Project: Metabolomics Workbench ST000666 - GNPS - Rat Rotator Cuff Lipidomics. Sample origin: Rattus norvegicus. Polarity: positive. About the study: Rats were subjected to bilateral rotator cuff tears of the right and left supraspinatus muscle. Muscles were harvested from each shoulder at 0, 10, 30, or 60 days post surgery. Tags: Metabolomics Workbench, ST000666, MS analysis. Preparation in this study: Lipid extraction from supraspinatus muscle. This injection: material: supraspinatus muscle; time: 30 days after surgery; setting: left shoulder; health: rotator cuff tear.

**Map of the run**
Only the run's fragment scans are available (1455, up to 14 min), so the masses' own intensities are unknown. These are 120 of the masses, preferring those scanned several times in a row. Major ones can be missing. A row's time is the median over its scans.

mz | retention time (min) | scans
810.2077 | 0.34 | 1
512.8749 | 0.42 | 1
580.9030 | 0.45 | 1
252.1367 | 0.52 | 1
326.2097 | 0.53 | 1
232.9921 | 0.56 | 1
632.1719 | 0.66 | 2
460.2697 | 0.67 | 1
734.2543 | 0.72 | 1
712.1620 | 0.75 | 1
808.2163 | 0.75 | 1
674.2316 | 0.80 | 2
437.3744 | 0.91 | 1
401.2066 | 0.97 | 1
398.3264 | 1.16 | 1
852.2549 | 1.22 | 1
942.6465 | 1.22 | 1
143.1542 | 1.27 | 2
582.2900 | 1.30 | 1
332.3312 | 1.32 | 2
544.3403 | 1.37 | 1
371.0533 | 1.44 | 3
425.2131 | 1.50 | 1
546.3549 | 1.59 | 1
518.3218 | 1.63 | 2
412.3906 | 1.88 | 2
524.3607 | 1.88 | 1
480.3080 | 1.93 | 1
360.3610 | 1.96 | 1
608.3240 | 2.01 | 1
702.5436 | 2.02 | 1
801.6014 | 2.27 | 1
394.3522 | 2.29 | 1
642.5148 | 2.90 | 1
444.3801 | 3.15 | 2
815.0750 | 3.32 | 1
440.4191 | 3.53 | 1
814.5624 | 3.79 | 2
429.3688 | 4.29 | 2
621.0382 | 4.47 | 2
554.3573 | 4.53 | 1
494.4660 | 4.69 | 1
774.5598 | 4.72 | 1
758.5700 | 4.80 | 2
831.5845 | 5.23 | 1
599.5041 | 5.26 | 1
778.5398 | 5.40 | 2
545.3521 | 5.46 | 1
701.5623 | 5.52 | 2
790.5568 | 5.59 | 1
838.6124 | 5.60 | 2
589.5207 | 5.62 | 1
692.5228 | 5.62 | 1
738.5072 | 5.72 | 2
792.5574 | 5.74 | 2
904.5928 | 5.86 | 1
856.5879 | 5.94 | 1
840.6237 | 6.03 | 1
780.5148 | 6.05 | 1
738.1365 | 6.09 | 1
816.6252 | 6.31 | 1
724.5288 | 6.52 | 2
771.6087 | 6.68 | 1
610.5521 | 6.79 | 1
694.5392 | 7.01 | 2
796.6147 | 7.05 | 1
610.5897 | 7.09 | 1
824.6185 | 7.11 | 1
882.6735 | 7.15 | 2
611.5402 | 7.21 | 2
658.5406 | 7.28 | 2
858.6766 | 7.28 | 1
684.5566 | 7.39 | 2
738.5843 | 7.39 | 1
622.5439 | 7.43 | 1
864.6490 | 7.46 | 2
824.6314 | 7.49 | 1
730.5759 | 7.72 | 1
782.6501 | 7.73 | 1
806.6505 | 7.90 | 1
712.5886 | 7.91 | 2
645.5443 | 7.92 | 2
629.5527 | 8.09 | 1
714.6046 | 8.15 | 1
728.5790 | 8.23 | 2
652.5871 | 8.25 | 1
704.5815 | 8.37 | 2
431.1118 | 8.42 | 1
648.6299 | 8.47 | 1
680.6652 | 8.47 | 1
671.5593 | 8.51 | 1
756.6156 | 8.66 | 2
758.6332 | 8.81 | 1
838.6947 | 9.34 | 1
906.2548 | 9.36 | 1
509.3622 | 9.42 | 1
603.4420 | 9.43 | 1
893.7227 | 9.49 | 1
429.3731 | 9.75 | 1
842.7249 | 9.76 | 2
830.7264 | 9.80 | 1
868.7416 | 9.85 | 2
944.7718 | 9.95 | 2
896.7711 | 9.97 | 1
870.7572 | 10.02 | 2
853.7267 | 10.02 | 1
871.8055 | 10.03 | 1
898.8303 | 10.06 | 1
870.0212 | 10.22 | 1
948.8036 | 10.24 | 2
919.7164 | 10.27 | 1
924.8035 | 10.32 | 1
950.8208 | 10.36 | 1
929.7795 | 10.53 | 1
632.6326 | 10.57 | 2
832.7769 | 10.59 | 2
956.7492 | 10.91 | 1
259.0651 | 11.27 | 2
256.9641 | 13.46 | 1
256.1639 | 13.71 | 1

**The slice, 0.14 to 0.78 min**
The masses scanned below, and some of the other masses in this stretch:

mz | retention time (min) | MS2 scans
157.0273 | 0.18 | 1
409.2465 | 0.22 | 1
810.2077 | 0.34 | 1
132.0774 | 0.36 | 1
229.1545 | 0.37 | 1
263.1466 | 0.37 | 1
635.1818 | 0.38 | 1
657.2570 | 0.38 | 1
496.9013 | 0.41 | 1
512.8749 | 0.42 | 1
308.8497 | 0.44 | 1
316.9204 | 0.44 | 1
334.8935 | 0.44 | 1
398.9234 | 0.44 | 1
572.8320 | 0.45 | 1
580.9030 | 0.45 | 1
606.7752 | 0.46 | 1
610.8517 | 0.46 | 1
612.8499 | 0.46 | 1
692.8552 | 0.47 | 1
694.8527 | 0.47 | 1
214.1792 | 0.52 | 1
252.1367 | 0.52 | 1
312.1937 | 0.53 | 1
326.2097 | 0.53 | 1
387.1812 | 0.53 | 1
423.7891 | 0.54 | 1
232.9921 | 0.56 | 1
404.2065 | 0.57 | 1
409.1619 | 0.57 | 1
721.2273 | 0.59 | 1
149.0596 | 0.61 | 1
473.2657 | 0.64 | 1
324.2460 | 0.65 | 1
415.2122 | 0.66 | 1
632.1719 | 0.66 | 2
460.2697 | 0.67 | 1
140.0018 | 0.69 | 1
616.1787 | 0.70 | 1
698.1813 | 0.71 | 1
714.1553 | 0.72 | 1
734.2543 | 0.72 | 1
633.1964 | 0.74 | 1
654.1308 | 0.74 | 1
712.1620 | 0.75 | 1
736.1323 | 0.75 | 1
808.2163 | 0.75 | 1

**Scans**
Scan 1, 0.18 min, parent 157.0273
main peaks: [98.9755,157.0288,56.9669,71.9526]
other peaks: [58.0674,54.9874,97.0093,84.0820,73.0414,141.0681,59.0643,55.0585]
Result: Likely inorganic or metal-containing ion. Confidence 0.80.

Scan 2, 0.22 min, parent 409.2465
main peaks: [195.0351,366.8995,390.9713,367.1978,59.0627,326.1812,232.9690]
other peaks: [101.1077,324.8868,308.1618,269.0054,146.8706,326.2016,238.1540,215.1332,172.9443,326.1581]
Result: Neutral losses: C3H6 to 367.1978. Fragments with one fitting formula: 101.1077 C5H13N2+. No formula scored well. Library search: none.

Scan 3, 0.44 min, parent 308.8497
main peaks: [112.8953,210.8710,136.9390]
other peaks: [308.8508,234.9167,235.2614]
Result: Likely inorganic or metal-containing ion. Confidence 0.80.

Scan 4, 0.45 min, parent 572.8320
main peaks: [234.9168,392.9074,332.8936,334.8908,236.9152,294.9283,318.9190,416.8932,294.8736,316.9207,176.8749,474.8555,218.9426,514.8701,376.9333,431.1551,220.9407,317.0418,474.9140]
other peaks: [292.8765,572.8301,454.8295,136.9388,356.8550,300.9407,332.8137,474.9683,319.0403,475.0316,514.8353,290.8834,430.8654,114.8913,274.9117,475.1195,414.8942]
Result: Likely inorganic or metal-containing ion. Confidence 0.80.

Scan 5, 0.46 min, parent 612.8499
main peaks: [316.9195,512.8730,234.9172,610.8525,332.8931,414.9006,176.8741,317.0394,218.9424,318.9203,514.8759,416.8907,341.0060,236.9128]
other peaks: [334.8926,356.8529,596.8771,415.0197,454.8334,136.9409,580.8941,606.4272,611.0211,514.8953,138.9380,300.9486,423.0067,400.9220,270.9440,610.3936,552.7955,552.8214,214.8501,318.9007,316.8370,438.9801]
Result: Likely inorganic or metal-containing ion. Confidence 0.80.

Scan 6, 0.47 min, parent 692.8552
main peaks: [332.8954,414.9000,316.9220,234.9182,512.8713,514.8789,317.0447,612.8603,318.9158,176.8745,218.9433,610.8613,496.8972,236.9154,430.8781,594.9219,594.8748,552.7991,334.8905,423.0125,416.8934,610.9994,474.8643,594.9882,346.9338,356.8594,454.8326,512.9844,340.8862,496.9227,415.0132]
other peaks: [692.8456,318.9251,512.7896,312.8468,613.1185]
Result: Likely inorganic or metal-containing ion. Confidence 0.65.

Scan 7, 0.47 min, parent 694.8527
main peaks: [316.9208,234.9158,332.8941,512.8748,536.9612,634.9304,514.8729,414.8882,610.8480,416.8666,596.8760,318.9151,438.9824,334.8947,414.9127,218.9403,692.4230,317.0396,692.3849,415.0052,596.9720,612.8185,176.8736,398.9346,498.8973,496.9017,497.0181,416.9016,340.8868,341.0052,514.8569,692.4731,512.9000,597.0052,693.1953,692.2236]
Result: Likely inorganic or metal-containing ion. Confidence 0.65.

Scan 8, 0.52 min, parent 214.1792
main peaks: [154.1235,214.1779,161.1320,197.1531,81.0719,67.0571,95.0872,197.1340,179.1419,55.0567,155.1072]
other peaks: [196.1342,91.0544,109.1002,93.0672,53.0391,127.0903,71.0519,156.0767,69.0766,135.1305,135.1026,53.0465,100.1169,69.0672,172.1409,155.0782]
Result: Neutral losses: NH3 to 197.1531, H2O + NH3 to 179.1419. Fragments with one fitting formula: 155.1072 C9H15O2+, 154.1235 C9H16NO+, 53.0391 C4H5+. No formula scored well. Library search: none.

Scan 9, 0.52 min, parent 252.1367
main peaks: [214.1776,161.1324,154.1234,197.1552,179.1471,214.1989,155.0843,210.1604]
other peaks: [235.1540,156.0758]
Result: Fragments with one fitting formula: 161.1324 C12H17+, 154.1234 C9H16NO+. No formula scored well. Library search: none.

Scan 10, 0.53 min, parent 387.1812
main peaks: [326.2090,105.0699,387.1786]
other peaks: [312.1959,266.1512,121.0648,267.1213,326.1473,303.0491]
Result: Tentative composition C22H27O6+.

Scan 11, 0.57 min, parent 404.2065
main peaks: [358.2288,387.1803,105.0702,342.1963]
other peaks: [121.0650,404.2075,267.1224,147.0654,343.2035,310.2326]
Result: Tentative composition C22H30NO6+.

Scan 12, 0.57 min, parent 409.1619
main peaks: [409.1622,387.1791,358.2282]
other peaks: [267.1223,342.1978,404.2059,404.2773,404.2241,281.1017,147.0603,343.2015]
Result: Tentative composition C22H26NaO6+. Another ion of the same compound would help confirm this. Much of the strong signal is not assigned to this ion.

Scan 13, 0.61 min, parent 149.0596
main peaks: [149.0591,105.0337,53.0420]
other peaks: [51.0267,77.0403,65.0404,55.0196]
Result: [M+H-H2O]+ of C9H10O3; best candidate, uncertain: 2-Hydroxyethyl benzoate, O=C(OCCO)c1ccccc1. Confidence 0.54.
Chance of each structure: 2-Hydroxyethyl benzoate, O=C(OCCO)c1ccccc1 as [M+H-H2O]+: 54%; Vinyl benzoate, C=COC(=O)c1ccccc1 as [M+H]+: 8%; other: 38%
Annotated peaks: 105.0337: C7H5O+; 149.0591: C9H9O2+ (precursor)

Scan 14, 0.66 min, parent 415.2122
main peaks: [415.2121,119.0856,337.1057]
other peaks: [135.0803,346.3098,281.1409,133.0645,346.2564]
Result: Ion C24H31O6+, likely [M+H]+ of C24H30O6; structure open. Confidence 0.77.
Chance of each structure: CCc1ccc(C2OC3COC(c4ccc(CC)cc4)OC3C(C(O)CO)O2)cc1 as [M+H]+: 20%; Dimethyldibenzylidene sorbitol, Cc1ccc(C2OC3COC(c4ccc(C)c(C)c4)OC3C(C(O)CO)O2)cc1C as [M+H]+: 20%; Schizandrin, COc1cc2c(c(OC)c1OC)-c1c(cc(OC)c(OC)c1OC)CC(C)(O)C(C)C2 as [M+H-H2O]+: 11%; CCc1cccc(C2OC3COC(c4cccc(CC)c4)OC3C(C(O)CO)O2)c1 as [M+H]+: 10%; Cc1cc(C)cc(C2OC3COC(c4cc(C)cc(C)c4)OC3C(C(O)CO)O2)c1 as [M+H]+: 7%; other: 32%
Annotated peaks: 119.0856: C9H11+; 135.0803: C9H11O+; 415.2121: C24H31O6+ (precursor)

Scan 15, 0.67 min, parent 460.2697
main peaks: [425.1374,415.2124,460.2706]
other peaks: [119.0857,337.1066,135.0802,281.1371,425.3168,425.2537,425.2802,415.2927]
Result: Neutral losses: C2H7N to 415.2124. Fragments with one fitting formula: 119.0857 C9H11+. No formula scored well. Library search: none.

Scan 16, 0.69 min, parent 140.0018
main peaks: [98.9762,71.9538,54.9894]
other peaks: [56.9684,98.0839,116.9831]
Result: Likely inorganic or metal-containing ion. Confidence 0.80.

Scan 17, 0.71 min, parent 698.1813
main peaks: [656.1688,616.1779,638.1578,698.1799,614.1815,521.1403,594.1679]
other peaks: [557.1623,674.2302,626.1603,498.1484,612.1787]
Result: Neutral losses: C2H2O to 656.1688, C2H4O2 to 638.1578, C2H8NO4P to 557.1623. No formula scored well. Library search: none.

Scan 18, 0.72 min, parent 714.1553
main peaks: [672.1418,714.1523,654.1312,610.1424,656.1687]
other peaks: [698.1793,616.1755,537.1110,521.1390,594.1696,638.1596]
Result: Neutral losses: C2H2O to 672.1418, C2H4O2 to 654.1312, H3PO4 to 616.1755. No formula scored well. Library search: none.

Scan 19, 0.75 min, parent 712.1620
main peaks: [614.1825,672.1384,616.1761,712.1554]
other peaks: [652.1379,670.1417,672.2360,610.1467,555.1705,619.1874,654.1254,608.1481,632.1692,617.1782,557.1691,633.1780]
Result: Neutral losses: C2H4O2 to 652.1379, H3PO4 to 614.1825. No formula scored well. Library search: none.

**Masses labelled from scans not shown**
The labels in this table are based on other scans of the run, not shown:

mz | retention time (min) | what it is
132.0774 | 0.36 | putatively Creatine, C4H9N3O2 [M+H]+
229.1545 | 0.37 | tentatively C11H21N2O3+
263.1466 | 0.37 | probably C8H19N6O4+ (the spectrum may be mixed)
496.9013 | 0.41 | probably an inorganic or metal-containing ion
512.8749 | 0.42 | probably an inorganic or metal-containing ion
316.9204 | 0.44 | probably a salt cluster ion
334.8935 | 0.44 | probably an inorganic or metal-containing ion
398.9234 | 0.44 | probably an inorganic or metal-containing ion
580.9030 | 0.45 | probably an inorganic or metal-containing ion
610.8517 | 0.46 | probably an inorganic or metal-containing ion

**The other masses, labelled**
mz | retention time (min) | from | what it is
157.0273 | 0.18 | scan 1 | probably an inorganic or metal-containing ion
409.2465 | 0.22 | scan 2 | unassigned
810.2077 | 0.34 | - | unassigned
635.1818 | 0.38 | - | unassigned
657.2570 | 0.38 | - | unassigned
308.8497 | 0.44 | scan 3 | probably an inorganic or metal-containing ion
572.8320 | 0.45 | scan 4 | probably an inorganic or metal-containing ion
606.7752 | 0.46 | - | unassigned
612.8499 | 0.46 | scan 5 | probably an inorganic or metal-containing ion
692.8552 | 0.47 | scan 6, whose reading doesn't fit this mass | unassigned
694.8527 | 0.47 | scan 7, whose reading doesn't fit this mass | unassigned
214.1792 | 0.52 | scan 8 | unassigned
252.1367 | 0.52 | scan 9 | unassigned
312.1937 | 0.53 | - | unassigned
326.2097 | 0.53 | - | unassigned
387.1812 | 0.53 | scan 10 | tentatively C22H27O6+
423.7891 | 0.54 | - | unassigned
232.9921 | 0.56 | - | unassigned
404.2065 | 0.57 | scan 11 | tentatively C22H30NO6+
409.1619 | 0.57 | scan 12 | tentatively C22H26NaO6+ (the spectrum may be mixed)
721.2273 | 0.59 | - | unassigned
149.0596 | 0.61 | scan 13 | tentatively 2-Hydroxyethyl benzoate, C9H10O3 [M+H-H2O]+, usually a lab contaminant
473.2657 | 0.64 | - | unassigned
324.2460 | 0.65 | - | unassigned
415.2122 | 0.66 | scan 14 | probably C24H30O6 [M+H]+
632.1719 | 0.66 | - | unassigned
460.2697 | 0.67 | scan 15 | unassigned
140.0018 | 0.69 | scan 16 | probably an inorganic or metal-containing ion
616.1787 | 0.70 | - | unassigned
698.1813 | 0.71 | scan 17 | unassigned
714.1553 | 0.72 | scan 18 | unassigned
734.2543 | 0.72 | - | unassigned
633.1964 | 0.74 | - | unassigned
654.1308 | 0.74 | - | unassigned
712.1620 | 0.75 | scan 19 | unassigned
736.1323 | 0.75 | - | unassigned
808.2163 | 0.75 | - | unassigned